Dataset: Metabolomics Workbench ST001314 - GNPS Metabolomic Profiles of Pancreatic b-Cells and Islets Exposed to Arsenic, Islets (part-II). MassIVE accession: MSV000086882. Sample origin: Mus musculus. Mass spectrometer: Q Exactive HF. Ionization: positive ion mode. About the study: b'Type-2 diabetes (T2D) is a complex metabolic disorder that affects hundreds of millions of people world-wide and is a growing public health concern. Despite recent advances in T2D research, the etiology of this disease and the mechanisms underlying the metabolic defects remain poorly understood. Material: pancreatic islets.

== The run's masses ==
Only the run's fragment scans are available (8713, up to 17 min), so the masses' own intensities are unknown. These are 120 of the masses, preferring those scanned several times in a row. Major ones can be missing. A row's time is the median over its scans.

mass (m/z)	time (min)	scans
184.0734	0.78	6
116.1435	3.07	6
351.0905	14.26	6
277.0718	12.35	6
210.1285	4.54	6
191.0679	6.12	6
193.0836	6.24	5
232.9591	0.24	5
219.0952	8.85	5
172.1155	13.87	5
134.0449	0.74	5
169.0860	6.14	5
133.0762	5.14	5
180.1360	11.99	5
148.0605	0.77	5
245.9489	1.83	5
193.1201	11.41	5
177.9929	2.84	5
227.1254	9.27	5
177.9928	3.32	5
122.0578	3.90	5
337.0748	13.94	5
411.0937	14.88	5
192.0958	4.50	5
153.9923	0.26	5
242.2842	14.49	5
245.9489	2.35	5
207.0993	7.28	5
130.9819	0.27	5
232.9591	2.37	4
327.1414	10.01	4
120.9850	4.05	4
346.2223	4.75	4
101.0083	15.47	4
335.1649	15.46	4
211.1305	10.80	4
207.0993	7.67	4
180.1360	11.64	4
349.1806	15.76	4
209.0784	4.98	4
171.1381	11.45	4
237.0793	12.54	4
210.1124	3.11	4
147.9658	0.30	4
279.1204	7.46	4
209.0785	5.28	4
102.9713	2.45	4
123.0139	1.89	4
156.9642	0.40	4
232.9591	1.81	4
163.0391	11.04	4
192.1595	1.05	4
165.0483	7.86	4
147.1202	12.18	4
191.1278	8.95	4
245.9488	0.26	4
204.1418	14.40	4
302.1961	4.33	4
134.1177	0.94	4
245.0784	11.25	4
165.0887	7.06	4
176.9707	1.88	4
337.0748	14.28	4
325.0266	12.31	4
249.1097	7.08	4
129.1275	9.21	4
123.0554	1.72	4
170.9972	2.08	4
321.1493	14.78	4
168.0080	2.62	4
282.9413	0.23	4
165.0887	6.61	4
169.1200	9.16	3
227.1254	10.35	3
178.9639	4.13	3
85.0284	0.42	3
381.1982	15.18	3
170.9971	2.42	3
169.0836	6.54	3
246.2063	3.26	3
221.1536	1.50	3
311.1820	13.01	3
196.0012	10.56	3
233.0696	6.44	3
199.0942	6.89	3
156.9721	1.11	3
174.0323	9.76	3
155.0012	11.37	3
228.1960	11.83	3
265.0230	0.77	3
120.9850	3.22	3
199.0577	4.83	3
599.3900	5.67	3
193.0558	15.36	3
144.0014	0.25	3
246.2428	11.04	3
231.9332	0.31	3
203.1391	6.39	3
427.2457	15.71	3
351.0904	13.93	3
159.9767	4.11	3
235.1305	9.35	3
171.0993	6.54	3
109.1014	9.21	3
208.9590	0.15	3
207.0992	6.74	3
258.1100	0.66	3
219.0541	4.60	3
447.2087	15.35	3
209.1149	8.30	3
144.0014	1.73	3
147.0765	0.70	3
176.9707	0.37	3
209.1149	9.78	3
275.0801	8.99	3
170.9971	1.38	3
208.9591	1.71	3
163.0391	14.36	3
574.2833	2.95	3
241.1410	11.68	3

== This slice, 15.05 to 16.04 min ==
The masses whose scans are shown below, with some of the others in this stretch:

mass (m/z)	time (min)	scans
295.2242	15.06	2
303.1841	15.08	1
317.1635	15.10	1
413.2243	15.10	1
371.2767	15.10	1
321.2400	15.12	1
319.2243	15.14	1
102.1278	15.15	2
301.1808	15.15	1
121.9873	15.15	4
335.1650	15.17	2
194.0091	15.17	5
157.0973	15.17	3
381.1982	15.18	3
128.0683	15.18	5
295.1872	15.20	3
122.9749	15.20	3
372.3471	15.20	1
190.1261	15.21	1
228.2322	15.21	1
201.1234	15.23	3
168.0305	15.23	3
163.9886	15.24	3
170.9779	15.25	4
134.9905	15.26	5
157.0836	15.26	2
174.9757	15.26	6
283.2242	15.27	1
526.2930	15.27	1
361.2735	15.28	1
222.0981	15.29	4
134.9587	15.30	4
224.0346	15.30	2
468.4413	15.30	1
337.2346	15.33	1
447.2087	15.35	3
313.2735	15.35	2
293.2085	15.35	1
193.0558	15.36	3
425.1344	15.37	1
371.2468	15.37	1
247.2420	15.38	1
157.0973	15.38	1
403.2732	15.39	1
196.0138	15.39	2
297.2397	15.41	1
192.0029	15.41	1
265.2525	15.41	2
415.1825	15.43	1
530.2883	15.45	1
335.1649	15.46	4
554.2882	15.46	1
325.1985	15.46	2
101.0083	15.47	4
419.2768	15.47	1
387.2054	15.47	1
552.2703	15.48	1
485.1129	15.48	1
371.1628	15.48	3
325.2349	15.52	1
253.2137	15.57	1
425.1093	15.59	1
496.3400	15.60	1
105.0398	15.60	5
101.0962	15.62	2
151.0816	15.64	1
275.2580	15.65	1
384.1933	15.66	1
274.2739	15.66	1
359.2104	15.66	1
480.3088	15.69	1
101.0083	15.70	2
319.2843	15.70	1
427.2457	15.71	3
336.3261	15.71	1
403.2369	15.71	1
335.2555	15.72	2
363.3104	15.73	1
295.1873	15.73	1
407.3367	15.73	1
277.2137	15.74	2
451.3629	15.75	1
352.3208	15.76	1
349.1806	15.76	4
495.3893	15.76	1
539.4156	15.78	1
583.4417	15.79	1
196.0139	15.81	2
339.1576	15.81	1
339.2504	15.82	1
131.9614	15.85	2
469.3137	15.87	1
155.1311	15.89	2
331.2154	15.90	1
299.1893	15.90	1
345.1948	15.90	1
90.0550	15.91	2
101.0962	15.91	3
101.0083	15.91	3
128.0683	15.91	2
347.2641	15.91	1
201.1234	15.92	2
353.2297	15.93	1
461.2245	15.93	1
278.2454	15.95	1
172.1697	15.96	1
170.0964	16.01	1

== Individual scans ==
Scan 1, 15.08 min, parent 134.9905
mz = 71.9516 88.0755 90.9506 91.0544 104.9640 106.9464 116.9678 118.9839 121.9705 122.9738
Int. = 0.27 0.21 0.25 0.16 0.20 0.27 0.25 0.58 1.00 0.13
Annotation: Likely inorganic or metal-containing ion.

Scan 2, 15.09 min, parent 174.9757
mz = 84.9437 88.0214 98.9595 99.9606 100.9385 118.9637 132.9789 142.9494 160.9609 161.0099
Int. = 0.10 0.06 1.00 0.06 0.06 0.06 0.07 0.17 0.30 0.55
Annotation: Likely inorganic or metal-containing ion.

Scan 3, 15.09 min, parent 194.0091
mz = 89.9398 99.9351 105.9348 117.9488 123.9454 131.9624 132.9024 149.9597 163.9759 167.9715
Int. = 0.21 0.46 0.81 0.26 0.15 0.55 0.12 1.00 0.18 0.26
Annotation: Likely inorganic or metal-containing ion.

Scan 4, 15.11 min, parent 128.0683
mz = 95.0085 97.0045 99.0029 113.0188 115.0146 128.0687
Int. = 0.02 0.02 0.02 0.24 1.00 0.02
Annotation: Composition C4H11NNaO2+; not identified further. Another ion of the same compound would help confirm this. Much of the strong signal is not assigned to this ion.

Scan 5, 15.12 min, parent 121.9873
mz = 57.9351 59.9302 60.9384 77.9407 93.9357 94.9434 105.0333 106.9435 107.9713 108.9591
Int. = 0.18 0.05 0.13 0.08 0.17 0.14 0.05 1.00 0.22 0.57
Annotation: Likely inorganic or metal-containing ion.

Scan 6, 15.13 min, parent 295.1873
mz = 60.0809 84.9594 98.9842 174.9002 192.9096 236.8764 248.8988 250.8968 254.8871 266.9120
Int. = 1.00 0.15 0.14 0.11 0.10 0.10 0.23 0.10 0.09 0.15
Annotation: Tentative composition C12H27N2O6+. The call may need more than this one scan.
Chance of each structure for C12H23NO6 [M+NH4]+:
  CCC(C)OC1OC(CO)C(O)C(O)C1NC(C)=O 0.06
  CCCCOC1OC(CO)C(O)C(O)C1NC(C)=O 0.06
  tert-Butyl 2-acetamido-2-deoxy-b-glucopyranoside, CC(=O)NC1C(OC(C)(C)C)OC(CO)C(O)C1O 0.05
  other 0.83
Fragment ions:
  60.0809: C3H10N+

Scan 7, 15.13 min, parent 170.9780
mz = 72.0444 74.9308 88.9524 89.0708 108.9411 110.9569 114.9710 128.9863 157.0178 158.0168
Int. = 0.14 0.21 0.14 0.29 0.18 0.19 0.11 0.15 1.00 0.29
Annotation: Mass differences fit C2H4O2 to 110.9569. Formula: undetermined. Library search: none.

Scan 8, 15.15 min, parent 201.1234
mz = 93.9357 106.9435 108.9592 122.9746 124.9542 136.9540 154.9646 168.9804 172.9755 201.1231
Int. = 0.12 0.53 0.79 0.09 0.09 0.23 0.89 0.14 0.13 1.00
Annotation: Likely inorganic or metal-containing ion.

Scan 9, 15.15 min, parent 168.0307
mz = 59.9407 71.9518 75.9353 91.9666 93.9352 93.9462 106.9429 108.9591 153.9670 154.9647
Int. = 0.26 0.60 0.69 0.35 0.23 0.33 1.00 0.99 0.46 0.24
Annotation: Likely inorganic or metal-containing ion.

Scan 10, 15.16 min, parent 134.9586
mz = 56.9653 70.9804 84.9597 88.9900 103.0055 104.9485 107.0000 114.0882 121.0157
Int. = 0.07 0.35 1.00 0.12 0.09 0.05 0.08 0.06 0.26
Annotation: Likely inorganic or metal-containing ion.

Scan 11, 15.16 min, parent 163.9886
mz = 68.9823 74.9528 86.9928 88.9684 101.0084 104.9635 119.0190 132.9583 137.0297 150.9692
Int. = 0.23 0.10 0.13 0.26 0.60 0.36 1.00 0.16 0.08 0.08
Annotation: Likely inorganic or metal-containing ion.

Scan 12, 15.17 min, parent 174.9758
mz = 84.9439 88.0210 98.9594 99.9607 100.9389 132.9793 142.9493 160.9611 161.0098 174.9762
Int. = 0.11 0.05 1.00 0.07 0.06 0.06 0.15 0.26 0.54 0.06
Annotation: Likely inorganic or metal-containing ion.

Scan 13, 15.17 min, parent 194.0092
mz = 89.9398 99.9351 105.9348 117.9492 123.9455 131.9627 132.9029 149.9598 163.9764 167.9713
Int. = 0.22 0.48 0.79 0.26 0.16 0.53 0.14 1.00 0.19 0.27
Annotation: Likely inorganic or metal-containing ion.

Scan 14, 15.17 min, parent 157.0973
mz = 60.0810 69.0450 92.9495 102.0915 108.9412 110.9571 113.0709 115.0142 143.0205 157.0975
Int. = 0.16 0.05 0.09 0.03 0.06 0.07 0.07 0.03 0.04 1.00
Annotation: Tentative composition C7H13N2O2+.

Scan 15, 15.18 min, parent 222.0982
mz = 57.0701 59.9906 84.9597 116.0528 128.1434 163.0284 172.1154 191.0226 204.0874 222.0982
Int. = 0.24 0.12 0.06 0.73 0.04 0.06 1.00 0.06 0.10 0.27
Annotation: Tentatively hydroxy N,N-dibutylcarbamodithioate, CCCCN(CCCC)C(=S)SO (C9H19NOS2, [M+H]+). Likely class: Organonitrogen compounds.
Chance of each structure for C9H19NOS2 [M+H]+:
  hydroxy N,N-dibutylcarbamodithioate, CCCCN(CCCC)C(=S)SO 0.58
  other 0.42
Fragment ions:
  57.0701: C4H9+ (loss of C5H11NOS2)
  59.9906: CH2NS+ (loss of C8H18OS)
  116.0528: C5H10NS+ (loss of C4H10OS)
  128.1434: C8H18N+ (loss of CH2OS2)
  172.1154: C9H18NS+ (loss of H2OS)
  204.0874: C9H18NS2+ (loss of H2O)
  222.0982: precursor

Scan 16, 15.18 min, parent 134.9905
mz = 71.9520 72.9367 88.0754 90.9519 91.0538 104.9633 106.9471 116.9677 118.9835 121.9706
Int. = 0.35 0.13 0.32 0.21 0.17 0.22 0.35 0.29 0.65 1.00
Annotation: Likely inorganic or metal-containing ion.

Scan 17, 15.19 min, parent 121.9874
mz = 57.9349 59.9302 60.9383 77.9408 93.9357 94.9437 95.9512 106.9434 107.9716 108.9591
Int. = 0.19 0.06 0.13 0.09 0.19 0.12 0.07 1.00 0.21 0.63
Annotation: Likely inorganic or metal-containing ion.

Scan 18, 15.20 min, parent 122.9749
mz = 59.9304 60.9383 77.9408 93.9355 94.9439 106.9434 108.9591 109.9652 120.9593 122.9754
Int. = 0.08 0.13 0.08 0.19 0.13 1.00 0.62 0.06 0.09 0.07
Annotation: Likely inorganic or metal-containing ion.

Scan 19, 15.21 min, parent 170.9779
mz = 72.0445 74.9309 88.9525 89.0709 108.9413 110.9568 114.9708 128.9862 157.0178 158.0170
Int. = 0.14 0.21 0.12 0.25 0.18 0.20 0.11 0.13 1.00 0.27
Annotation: Mass differences fit C2H4O2 to 110.9568. Formula: undetermined. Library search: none.

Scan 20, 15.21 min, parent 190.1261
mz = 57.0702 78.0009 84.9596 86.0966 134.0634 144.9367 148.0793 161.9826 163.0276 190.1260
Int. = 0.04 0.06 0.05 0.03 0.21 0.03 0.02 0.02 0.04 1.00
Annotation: Tentative composition C9H20NOS+.
Fragment ions:
  57.0702: C4H9+ (loss of C5H11NOS)
  78.0009: CH4NOS+ (loss of C8H16)
  86.0966: C5H12N+ (loss of C4H8OS)
  134.0634: C5H12NOS+ (loss of C4H8)
  148.0793: C6H14NOS+ (loss of C3H6)
  190.1260: precursor

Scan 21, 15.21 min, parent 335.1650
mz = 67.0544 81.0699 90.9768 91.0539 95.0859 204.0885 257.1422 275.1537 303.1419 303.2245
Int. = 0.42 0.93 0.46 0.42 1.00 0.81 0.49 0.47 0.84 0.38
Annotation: Formula: undetermined. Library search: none.

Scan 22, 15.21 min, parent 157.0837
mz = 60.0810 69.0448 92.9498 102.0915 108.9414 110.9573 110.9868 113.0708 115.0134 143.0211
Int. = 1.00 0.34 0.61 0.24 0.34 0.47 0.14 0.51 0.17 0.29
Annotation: Formula: undetermined. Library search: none.

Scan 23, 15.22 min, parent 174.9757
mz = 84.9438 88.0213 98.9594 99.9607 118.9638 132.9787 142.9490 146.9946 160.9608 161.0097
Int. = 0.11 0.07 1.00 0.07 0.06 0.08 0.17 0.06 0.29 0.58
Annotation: Likely inorganic or metal-containing ion.

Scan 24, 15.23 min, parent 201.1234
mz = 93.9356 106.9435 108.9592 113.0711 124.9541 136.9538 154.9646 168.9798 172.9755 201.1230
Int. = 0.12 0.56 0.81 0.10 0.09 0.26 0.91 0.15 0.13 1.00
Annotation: Likely inorganic or metal-containing ion.

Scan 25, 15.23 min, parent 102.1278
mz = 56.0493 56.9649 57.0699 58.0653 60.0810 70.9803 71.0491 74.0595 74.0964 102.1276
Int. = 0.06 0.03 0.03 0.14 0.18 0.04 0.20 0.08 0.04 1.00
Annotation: Composition C6H16N+; not identified further.

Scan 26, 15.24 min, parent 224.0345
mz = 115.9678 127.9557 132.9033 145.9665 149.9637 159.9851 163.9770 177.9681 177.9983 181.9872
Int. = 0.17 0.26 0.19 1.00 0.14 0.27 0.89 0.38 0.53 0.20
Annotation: Likely inorganic or metal-containing ion.

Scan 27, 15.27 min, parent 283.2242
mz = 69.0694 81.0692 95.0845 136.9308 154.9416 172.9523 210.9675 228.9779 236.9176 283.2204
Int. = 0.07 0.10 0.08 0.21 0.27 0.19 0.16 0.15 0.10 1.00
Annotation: Formula: undetermined. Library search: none.

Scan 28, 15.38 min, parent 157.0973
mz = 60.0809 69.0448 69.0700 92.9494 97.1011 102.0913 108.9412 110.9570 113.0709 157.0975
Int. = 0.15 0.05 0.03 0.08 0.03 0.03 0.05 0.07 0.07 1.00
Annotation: Tentative composition C7H13N2O2+.

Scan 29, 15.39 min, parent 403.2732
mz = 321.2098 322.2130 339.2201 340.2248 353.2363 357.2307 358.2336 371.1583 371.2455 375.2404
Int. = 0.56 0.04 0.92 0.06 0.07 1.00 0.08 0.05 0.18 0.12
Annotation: Mass differences fit C2H4 to 375.2404, C2H6O to 357.2307. Formula: undetermined. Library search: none.

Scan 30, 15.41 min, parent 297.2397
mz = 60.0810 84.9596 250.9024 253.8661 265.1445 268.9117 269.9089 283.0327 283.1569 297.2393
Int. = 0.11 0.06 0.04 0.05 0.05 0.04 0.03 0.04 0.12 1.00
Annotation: Formula: undetermined. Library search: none.

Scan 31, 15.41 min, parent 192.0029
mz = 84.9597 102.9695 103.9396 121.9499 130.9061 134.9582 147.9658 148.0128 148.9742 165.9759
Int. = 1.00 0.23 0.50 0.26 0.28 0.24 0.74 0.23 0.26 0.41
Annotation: Likely inorganic or metal-containing ion.

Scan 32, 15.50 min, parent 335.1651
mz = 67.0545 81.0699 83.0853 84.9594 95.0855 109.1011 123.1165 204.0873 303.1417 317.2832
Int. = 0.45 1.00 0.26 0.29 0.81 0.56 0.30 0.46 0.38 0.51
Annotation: Formula candidates: C22H23O3+ 0.22. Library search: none.

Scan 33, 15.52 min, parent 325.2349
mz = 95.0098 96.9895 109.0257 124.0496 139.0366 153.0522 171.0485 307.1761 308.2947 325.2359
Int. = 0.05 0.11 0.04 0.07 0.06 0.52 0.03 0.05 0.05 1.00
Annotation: Formula candidates: C17H34NaO4+ 0.14. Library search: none.

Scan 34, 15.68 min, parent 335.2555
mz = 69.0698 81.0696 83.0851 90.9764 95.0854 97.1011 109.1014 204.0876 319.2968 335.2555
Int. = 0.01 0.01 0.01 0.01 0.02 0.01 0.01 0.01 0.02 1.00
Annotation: Formula: undetermined. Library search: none.

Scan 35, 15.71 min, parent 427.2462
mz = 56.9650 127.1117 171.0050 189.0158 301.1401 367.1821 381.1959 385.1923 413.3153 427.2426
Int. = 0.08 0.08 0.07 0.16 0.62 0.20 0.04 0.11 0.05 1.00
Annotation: Formula: undetermined. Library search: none.

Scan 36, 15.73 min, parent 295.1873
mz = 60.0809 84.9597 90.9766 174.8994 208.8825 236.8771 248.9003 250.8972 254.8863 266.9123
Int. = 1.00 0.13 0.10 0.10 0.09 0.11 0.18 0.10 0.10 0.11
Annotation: Formula: undetermined. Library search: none.

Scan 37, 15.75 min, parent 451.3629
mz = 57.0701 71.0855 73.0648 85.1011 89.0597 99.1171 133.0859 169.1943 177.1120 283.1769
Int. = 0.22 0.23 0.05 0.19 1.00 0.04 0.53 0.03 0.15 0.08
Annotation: [M+H]+ of C24H50O7; a weak lead is Hexaethylene glycol monododecyl ether, CCCCCCCCCCCCOCCOCCOCCOCCOCCOCCO or something close to it. Likely class: Organooxygen compounds.
Fragment ions:
  57.0701: C4H9+
  71.0855: C5H11+
  73.0648: C4H9O+
  85.1011: C6H13+

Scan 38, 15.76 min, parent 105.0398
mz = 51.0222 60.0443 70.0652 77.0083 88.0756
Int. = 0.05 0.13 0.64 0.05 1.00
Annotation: Formula: undetermined. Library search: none.

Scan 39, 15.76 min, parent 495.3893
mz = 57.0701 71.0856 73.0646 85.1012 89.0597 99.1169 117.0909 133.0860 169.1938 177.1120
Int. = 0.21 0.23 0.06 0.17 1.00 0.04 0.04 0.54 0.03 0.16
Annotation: [M+H]+ of C26H54O8; a weak lead is Dodecylheptaglycol, CCCCCCCCCCCCOCCOCCOCCOCCOCCOCCOCCO or something close to it. Likely class: Organooxygen compounds.
Fragment ions:
  57.0701: C4H9+
  71.0856: C5H11+
  73.0646: C4H9O+
  85.1012: C6H13+
  89.0597: C4H9O2+
  99.1169: C7H15+
  117.0909: C6H13O2+
  133.0860: C6H13O3+
  177.1120: C8H17O4+

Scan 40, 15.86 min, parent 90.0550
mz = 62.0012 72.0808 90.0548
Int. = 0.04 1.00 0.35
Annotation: Composition C3H8NO2+; not identified further. A better scan would help confirm this. Much of the strong signal is not assigned to this ion.

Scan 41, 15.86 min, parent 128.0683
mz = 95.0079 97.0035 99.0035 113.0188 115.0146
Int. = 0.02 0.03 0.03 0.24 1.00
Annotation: Composition C4H11NNaO2+; not identified further. Another ion of the same compound would help confirm this. Much of the strong signal is not assigned to this ion.

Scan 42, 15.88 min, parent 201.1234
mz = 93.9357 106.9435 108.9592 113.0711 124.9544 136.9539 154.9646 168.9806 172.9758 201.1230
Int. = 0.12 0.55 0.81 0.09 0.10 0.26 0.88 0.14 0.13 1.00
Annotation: Likely inorganic or metal-containing ion.

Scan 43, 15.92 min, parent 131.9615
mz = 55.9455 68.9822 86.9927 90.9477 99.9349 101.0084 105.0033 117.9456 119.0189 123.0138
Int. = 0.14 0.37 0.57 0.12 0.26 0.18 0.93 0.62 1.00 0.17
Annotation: Mass differences fit CH4O to 99.9349. Formula: undetermined. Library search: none.

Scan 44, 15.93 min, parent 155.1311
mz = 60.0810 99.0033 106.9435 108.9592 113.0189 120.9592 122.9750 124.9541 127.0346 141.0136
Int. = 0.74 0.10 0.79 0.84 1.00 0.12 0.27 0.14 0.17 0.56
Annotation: Formula: undetermined. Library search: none.

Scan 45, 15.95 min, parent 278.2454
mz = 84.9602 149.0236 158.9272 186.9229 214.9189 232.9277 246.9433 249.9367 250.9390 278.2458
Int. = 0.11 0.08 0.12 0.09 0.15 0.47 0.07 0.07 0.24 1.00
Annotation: Likely inorganic or metal-containing ion.

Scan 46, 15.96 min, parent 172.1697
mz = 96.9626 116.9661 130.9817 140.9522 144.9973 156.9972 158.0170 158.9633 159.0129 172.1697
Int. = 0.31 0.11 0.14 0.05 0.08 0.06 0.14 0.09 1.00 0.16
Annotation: Tentative composition C10H22NO+. The call may need more than this one scan. Much of the strong signal is not assigned to this ion.

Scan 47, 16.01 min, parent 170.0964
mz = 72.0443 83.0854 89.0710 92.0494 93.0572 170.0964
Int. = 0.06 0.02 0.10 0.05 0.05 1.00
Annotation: Composition C12H12N+; not identified further.

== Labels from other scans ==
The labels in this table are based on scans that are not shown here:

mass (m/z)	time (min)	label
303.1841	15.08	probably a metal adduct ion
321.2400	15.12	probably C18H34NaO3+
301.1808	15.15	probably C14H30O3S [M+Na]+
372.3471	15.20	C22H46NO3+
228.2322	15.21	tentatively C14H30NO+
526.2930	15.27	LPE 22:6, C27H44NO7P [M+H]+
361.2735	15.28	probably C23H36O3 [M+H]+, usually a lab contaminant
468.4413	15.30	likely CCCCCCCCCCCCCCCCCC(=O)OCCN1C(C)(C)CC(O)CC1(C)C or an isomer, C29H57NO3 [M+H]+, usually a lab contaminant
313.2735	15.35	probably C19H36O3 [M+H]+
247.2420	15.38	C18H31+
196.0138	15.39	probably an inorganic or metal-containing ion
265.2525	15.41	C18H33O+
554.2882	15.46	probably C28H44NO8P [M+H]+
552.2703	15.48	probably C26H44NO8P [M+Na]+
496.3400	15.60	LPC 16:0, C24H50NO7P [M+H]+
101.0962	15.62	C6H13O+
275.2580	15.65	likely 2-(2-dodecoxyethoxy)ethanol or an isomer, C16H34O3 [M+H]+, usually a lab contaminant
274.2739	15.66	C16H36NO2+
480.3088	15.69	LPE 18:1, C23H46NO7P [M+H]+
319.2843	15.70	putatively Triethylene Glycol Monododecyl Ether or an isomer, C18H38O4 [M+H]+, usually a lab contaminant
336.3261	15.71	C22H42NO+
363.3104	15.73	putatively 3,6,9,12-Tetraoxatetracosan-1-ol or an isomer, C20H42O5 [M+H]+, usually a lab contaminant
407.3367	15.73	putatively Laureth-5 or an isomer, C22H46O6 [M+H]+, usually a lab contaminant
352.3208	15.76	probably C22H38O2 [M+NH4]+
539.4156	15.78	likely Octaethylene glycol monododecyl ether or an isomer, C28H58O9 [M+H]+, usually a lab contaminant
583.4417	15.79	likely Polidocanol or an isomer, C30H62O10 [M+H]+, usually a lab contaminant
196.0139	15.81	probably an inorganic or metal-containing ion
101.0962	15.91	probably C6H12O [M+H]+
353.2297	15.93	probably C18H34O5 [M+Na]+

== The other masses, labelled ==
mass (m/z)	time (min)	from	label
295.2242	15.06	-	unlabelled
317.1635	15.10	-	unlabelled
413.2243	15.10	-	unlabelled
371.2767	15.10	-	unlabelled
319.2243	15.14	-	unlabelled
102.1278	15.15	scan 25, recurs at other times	probably C6H16N+ (perhaps background, or a peak's tail)
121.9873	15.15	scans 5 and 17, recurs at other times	probably an inorganic or metal-containing ion (perhaps background, or a peak's tail)
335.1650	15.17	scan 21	unlabelled
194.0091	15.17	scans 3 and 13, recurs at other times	probably an inorganic or metal-containing ion (perhaps background, or a peak's tail)
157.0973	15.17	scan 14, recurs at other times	tentatively C7H13N2O2+ (perhaps background, or a peak's tail)
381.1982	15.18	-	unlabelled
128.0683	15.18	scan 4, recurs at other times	probably C4H11NNaO2+ (the spectrum may be mixed) (perhaps background, or a peak's tail)
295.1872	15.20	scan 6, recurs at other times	tentatively C12H27N2O6+ (perhaps background, or a peak's tail)
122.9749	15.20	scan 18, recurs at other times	probably an inorganic or metal-containing ion (perhaps background, or a peak's tail)
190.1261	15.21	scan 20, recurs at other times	tentatively C9H20NOS+ (perhaps background, or a peak's tail)
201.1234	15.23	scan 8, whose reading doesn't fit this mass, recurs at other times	unlabelled (perhaps background, or a peak's tail)
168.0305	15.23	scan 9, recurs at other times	probably an inorganic or metal-containing ion (perhaps background, or a peak's tail)
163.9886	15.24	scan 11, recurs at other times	probably an inorganic or metal-containing ion (perhaps background, or a peak's tail)
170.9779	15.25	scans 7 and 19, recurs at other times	unlabelled (perhaps background, or a peak's tail)
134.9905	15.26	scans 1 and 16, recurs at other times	probably an inorganic or metal-containing ion (perhaps background, or a peak's tail)
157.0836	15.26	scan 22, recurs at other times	unlabelled (perhaps background, or a peak's tail)
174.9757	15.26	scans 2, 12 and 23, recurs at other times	probably an inorganic or metal-containing ion (perhaps background, or a peak's tail)
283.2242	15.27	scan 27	unlabelled
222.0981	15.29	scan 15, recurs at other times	tentatively hydroxy N,N-dibutylcarbamodithioate, C9H19NOS2 [M+H]+, usually a lab contaminant (perhaps background, or a peak's tail)
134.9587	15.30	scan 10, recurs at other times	probably an inorganic or metal-containing ion (perhaps background, or a peak's tail)
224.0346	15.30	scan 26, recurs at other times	probably an inorganic or metal-containing ion (perhaps background, or a peak's tail)
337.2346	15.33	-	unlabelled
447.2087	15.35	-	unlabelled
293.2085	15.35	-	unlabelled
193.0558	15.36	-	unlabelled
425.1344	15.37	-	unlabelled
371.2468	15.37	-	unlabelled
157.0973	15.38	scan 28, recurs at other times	tentatively C7H13N2O2+ (perhaps background, or a peak's tail)
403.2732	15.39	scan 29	unlabelled
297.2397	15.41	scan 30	unlabelled
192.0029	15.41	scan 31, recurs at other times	probably an inorganic or metal-containing ion (perhaps background, or a peak's tail)
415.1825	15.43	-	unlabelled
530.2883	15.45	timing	probably [M+H]+ of the molecule that gives 552.2703 (C26H44NO8P)
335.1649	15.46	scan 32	unlabelled
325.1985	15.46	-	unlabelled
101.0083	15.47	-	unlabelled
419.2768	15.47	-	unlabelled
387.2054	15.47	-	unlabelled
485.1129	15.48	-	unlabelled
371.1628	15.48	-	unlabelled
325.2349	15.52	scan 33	unlabelled
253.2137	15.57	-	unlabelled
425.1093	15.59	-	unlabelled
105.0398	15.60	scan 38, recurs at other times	unlabelled (perhaps background, or a peak's tail)
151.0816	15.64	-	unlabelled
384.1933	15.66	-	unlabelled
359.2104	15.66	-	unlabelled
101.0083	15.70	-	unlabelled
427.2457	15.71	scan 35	unlabelled
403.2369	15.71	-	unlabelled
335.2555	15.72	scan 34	unlabelled
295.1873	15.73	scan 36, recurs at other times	unlabelled (perhaps background, or a peak's tail)
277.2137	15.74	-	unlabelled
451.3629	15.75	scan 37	tentatively Hexaethylene glycol monododecyl ether or an isomer, C24H50O7 [M+H]+, usually a lab contaminant
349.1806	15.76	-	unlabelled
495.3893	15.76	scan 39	tentatively Dodecylheptaglycol or an isomer, C26H54O8 [M+H]+, usually a lab contaminant
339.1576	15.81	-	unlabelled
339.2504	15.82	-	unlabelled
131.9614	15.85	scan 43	unlabelled
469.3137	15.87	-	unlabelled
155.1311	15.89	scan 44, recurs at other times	unlabelled (perhaps background, or a peak's tail)
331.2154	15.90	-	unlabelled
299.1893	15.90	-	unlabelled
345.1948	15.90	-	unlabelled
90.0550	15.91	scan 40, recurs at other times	probably C3H8NO2+ (the spectrum may be mixed) (perhaps background, or a peak's tail)
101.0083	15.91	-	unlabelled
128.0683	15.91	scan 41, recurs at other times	probably C4H11NNaO2+ (the spectrum may be mixed) (perhaps background, or a peak's tail)
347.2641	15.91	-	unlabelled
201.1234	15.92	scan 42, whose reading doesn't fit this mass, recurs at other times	unlabelled (perhaps background, or a peak's tail)
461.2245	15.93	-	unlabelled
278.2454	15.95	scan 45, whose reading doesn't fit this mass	unlabelled
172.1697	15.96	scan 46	tentatively C10H22NO+ (the spectrum may be mixed)
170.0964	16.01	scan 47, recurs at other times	probably C12H12N+ (perhaps background, or a peak's tail)

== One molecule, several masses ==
- At 15.48 min, 2 masses probably come from one molecule, C26H44NO8P: 552.2703 [M+Na]+ and 530.2883 [M+H]+.